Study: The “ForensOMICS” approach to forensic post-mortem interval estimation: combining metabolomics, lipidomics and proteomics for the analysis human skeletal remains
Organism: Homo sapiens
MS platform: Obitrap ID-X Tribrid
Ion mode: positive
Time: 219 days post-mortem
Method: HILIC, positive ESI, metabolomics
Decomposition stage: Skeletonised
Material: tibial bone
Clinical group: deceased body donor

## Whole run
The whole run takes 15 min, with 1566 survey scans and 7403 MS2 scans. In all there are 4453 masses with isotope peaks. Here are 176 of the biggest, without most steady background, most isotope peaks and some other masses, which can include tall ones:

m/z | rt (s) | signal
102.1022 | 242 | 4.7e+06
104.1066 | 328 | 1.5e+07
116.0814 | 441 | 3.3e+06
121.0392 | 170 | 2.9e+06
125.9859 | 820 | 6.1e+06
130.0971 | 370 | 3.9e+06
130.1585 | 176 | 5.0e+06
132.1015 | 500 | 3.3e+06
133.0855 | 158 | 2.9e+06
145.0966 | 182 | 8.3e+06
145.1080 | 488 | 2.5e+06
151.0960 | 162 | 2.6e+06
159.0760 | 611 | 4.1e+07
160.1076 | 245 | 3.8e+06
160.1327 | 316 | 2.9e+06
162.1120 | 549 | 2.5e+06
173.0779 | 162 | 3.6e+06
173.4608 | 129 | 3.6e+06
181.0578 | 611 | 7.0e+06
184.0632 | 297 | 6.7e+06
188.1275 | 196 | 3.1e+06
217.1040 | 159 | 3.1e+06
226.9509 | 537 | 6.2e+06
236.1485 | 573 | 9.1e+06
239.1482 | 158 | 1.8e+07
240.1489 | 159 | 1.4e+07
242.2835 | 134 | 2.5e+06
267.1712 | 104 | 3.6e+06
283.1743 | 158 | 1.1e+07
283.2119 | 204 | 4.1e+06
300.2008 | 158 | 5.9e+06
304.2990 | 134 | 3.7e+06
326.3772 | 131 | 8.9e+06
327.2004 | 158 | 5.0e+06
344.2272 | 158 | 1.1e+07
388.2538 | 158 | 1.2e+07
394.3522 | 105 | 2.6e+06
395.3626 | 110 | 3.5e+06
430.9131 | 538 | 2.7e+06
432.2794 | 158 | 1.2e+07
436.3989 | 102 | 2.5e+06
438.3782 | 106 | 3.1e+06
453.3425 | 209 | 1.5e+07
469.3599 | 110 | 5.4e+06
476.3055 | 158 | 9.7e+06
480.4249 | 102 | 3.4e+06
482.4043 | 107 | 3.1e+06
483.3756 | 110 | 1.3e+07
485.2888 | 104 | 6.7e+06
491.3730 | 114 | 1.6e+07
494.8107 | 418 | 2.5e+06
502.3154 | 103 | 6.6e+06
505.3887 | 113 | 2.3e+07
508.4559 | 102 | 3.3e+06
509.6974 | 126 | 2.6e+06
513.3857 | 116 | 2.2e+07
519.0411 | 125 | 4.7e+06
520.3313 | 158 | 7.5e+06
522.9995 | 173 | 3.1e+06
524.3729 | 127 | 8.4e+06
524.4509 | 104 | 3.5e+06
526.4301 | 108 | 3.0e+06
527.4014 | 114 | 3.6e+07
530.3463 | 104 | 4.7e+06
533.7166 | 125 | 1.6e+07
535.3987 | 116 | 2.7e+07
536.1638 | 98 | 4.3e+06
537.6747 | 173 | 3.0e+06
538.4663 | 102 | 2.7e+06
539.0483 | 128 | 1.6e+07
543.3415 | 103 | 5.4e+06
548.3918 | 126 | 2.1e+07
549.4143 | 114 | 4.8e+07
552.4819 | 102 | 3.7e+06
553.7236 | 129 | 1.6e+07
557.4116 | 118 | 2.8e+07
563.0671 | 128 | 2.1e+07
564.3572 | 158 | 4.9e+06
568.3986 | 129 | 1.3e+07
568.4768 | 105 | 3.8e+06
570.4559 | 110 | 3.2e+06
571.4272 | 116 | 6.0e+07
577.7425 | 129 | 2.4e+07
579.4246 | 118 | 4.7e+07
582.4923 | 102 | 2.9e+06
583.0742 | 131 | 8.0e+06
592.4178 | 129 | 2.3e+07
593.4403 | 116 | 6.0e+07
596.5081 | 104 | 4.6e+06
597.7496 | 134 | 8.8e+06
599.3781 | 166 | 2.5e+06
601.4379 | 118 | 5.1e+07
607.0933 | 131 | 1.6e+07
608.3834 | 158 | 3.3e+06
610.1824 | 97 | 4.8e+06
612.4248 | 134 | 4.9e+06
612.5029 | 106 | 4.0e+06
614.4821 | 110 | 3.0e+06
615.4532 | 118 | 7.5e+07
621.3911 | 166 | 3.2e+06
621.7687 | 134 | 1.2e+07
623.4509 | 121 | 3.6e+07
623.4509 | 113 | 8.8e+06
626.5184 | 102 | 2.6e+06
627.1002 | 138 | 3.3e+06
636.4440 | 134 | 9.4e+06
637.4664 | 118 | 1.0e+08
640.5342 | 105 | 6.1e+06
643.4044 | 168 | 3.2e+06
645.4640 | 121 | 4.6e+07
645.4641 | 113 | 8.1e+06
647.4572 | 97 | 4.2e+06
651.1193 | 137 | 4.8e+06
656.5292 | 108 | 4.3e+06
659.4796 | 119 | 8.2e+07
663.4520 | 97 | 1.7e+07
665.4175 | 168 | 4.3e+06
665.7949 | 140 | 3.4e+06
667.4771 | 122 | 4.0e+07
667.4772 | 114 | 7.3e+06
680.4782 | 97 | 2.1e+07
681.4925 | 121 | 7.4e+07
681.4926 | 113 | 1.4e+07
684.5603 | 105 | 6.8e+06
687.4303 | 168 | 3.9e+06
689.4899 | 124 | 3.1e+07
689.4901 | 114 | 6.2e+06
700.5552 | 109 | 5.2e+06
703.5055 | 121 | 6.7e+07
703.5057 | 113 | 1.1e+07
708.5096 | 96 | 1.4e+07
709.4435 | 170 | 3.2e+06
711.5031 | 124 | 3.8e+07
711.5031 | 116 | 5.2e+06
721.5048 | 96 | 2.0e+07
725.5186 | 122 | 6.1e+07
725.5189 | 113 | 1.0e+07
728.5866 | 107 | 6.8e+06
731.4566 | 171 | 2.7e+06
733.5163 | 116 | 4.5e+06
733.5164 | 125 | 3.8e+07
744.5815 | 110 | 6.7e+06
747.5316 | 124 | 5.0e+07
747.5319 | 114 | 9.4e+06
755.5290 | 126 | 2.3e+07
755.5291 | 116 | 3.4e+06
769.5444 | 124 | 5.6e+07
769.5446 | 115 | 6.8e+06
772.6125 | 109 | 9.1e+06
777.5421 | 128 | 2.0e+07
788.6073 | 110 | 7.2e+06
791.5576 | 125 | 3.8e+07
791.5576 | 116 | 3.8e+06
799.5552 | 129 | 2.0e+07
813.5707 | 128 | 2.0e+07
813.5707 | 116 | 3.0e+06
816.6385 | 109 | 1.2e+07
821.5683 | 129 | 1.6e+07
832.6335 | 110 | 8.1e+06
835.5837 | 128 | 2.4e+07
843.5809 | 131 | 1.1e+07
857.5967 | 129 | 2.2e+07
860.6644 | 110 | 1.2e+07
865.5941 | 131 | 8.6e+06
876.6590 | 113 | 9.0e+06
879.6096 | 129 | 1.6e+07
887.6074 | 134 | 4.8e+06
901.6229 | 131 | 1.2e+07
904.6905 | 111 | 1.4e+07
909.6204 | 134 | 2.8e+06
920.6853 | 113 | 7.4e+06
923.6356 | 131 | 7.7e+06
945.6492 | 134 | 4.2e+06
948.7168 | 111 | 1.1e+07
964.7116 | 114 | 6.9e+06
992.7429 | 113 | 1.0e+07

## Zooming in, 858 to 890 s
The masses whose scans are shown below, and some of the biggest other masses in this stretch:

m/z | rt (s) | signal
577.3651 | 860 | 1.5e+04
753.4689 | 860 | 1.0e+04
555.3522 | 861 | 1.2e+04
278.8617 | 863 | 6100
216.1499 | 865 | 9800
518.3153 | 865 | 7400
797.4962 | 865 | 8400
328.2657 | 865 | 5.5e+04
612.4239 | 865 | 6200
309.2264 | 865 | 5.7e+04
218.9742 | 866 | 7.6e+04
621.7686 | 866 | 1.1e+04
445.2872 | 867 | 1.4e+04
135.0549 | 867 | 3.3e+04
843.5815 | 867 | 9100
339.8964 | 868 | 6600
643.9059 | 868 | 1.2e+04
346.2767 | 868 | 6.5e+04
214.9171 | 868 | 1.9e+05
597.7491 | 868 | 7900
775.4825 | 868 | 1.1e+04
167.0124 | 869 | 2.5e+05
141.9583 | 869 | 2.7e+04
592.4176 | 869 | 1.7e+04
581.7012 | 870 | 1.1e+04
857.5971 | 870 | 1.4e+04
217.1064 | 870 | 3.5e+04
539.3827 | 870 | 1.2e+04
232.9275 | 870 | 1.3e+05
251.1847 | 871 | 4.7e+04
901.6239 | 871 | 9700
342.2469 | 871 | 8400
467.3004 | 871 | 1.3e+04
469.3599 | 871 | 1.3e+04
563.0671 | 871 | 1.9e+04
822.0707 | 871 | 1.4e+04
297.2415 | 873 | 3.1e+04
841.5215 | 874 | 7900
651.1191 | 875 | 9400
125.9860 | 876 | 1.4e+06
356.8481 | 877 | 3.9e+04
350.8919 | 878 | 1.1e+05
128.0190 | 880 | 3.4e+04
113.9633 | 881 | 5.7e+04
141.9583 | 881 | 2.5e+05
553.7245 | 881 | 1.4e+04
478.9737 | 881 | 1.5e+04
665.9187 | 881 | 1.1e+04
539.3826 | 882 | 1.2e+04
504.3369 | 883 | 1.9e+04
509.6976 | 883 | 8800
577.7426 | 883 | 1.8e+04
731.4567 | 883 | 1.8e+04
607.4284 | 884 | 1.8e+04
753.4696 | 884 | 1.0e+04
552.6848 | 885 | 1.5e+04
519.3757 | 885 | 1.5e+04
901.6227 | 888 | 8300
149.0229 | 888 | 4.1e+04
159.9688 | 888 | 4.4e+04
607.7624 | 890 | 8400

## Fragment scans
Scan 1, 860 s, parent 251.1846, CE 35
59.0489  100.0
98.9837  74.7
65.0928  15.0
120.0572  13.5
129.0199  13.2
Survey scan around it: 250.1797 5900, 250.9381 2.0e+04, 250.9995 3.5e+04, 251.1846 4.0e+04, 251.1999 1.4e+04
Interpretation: Best ion formula, uncertain: C12H27O5+. The spectrum may be mixed.

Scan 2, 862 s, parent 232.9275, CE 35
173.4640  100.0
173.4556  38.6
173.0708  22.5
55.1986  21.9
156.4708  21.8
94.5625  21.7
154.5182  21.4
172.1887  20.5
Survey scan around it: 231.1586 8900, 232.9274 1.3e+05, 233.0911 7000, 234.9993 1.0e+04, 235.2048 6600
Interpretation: Best ion formula, uncertain: C5H3ClNaO5S+. Another ion of the same compound would help confirm this. Much of the strong signal is not assigned to this ion.

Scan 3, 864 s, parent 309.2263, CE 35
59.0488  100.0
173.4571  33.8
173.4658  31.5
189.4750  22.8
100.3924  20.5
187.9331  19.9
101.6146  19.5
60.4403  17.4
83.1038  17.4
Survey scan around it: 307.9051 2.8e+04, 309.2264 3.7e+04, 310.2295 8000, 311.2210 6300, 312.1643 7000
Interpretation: Tentatively PPG (5), CC(O)COC(C)COC(C)COC(C)COC(C)CO (C15H32O6, [M+H]+). Much of the strong signal is not assigned to this ion.

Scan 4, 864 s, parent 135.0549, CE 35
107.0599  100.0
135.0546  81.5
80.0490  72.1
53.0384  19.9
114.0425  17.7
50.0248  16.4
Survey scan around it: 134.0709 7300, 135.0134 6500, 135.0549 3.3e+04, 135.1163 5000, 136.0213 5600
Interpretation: C7H7N2O+; most likely C7H6N2O as [M+H]+. No structure assigned.
Candidates, with the chance of each:
  4H-[1,3]oxazolo[5,4-b]azepine, C1=CNc2ocnc2C=C1 as [M+H]+: 0.10
  3,5-diaminobenzoic acid, Nc1cc(N)cc(C(=O)O)c1 as [M+H-H2O]+: 0.04
  none of these: 0.86
Annotated peaks:
  53.0384 C4H5+ loss of C3H2N2O
  80.0490 C5H6N+ loss of C2HNO
  107.0599 C6H7N2+ loss of CO
  135.0546 precursor

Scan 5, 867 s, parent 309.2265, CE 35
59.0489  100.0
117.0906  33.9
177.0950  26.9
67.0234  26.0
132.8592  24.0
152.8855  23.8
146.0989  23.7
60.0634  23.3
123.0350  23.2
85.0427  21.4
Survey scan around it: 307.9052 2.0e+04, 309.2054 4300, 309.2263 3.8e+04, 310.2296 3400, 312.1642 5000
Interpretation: [M+H]+ of C15H32O6, probably PPG (5), CC(O)COC(C)COC(C)COC(C)COC(C)CO. Much of the strong signal is not assigned to this ion.

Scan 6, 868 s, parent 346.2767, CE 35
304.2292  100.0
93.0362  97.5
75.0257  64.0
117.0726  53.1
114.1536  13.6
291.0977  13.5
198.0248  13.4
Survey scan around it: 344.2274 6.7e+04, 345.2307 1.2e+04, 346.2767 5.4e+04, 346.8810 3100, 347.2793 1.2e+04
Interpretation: Formula candidates: C19H40NO2S+, score 0.41. Precursor loses C3H6 to 304.2292.

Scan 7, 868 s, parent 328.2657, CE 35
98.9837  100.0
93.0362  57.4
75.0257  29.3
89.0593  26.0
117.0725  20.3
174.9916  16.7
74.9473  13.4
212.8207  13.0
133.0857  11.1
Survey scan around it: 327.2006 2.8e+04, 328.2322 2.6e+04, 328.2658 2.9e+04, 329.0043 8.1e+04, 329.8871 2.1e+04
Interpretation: Unknown. The spectrum may be mixed.

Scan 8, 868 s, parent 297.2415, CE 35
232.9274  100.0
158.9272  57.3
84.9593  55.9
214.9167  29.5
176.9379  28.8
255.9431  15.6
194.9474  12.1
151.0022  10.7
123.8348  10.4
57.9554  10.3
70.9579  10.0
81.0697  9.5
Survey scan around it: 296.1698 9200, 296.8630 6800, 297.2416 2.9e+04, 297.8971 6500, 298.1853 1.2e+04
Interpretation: Likely inorganic or metal-containing ion.

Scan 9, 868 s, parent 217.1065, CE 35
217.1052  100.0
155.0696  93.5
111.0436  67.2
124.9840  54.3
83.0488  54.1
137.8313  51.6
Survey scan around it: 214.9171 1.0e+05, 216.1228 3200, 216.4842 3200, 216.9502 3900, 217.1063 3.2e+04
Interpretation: Best ion formula, uncertain: C10H17O5+.
Candidates for C10H16O5 [M+H]+, with the chance of each:
  Lactone G (AA-DEG), O=C1CCCCC(=O)OCCOCCO1: 0.15
  none of these: 0.85
Annotated peaks:
  83.0488 C5H7O+
  111.0436 C6H7O2+
  155.0696 C8H11O3+ loss of C2H6O2
  217.1052 precursor

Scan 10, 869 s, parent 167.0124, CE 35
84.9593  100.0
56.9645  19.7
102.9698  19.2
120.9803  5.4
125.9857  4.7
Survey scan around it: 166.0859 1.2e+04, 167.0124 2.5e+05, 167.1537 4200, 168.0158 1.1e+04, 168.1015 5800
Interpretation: Likely inorganic or metal-containing ion.

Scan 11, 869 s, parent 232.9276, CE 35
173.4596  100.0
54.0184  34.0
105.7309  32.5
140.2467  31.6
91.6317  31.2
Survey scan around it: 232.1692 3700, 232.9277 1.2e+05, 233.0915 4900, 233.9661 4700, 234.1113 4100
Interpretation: Best ion formula, uncertain: C5H3ClNaO5S+. Another ion of the same compound would help confirm this. Much of the strong signal is not assigned to this ion.

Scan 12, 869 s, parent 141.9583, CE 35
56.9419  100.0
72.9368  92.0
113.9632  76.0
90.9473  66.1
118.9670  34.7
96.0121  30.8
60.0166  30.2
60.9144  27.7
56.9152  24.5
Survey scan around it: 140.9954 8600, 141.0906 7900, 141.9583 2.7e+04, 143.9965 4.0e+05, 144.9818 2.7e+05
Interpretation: Likely inorganic or metal-containing ion.

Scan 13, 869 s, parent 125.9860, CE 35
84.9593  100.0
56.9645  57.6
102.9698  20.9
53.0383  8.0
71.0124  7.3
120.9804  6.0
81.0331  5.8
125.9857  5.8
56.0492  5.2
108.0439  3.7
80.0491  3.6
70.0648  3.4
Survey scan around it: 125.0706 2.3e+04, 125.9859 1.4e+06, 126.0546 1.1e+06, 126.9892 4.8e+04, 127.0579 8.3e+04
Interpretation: Likely calcium adduct ion: CaC3H4NO2+.

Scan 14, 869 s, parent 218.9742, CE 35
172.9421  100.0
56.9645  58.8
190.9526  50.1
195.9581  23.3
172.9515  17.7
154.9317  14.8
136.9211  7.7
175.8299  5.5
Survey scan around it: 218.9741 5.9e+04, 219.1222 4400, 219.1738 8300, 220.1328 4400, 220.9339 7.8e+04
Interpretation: Likely inorganic or metal-containing ion.

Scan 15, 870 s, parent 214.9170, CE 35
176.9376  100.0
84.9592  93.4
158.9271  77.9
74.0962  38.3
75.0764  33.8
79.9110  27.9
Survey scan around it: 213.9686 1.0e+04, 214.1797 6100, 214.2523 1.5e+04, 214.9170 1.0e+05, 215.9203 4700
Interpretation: Likely inorganic or metal-containing ion.

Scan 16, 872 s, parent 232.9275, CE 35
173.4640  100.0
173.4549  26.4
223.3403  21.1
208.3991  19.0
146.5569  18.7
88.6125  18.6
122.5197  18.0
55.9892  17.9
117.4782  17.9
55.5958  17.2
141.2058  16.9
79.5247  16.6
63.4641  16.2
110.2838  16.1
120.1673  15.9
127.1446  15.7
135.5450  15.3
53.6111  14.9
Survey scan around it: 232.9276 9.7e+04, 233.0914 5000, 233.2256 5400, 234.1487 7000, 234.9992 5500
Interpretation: Best ion formula, uncertain: C5H3ClNaO5S+. Another ion of the same compound would help confirm this. Much of the strong signal is not assigned to this ion.

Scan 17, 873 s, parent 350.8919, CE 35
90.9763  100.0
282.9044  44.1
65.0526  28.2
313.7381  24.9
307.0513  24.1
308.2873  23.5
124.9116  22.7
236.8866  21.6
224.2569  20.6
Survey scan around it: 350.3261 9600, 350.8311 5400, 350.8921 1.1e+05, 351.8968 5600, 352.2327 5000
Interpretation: Likely inorganic or metal-containing ion.

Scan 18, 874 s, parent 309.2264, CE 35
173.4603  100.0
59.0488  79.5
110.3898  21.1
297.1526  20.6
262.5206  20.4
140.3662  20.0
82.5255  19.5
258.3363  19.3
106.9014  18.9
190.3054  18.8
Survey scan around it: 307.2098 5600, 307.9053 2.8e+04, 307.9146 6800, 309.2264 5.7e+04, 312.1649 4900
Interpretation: Best ion formula, uncertain: C15H33O6+. Much of the strong signal is not assigned to this ion.

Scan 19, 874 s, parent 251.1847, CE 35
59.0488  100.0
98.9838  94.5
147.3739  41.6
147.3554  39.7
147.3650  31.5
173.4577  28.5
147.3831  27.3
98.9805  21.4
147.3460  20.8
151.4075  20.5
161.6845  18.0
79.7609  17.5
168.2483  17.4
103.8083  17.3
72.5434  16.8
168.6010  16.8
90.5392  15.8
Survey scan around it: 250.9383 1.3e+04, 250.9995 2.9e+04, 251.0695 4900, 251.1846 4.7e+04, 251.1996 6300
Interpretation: Best ion formula, uncertain: C12H27O5+. Much of the strong signal is not assigned to this ion. The spectrum may be mixed.

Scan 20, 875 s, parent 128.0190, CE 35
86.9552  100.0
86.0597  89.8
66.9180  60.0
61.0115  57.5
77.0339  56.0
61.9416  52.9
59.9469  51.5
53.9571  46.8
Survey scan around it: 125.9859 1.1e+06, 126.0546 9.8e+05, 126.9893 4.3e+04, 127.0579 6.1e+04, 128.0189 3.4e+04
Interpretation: Likely inorganic or metal-containing ion.

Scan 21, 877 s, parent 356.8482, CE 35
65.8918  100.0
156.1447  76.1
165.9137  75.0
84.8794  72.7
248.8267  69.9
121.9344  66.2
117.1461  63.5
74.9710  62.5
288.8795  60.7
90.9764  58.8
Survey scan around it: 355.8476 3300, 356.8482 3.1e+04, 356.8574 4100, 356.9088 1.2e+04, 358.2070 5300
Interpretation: Likely inorganic or metal-containing ion.

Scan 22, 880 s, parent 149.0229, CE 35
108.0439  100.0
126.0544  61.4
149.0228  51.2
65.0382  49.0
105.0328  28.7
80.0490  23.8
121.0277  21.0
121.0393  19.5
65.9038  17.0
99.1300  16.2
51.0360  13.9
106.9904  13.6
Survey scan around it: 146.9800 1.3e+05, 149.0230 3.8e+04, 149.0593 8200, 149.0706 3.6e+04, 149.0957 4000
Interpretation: Composition C8H5O3+; not identified further. This scan alone may not settle the call. Much of the strong signal is not assigned to this ion. The spectrum may be mixed.

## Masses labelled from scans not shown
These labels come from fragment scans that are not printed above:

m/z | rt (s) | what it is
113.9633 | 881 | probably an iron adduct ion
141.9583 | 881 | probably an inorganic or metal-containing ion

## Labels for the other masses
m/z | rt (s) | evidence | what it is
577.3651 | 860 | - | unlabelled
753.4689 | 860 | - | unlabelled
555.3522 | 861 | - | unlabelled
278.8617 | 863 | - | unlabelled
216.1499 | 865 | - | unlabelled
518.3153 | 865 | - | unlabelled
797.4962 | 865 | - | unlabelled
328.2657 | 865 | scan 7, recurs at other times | unlabelled (perhaps background, or a peak's tail)
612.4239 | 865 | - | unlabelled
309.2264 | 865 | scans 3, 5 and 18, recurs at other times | likely PPG (5), C15H32O6 [M+H]+ (the spectrum may be mixed), usually a lab contaminant (perhaps background, or a peak's tail)
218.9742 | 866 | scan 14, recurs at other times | probably an inorganic or metal-containing ion (perhaps background, or a peak's tail)
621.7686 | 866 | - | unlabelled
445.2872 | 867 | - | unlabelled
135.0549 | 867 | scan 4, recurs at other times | probably C7H6N2O [M+H]+ (perhaps background, or a peak's tail)
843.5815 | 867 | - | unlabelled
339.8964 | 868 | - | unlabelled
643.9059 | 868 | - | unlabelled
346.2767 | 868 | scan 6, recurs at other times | unlabelled (perhaps background, or a peak's tail)
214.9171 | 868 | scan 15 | probably an inorganic or metal-containing ion
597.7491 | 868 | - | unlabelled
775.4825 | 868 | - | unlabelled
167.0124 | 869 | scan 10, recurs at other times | probably an inorganic or metal-containing ion (perhaps background, or a peak's tail)
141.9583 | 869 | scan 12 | probably an inorganic or metal-containing ion
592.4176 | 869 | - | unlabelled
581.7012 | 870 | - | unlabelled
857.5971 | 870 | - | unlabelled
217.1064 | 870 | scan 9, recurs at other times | tentatively C10H17O5+ (perhaps background, or a peak's tail)
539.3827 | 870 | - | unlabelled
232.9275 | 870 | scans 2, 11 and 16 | tentatively C5H3ClNaO5S+ (the spectrum may be mixed)
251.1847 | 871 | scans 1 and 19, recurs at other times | tentatively C12H27O5+ (the spectrum may be mixed) (perhaps background, or a peak's tail)
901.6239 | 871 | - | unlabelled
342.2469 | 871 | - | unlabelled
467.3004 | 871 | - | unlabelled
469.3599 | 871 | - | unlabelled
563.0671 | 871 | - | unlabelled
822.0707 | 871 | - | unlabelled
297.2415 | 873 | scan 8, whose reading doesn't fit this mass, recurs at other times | unlabelled (perhaps background, or a peak's tail)
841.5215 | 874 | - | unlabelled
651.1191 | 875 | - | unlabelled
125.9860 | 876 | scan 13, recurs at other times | probably a calcium adduct ion (perhaps background, or a peak's tail)
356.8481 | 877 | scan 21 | probably an inorganic or metal-containing ion
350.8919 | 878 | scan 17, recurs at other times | probably an inorganic or metal-containing ion (perhaps background, or a peak's tail)
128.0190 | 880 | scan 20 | probably an inorganic or metal-containing ion
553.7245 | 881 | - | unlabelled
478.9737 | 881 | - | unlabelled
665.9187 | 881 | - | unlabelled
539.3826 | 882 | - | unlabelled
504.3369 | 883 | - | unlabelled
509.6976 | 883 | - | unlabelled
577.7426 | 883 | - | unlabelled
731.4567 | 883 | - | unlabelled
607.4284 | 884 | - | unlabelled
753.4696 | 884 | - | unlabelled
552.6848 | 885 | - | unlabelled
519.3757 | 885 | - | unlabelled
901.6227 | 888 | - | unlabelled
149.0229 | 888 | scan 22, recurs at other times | probably C8H5O3+ (the spectrum may be mixed) (perhaps background, or a peak's tail)
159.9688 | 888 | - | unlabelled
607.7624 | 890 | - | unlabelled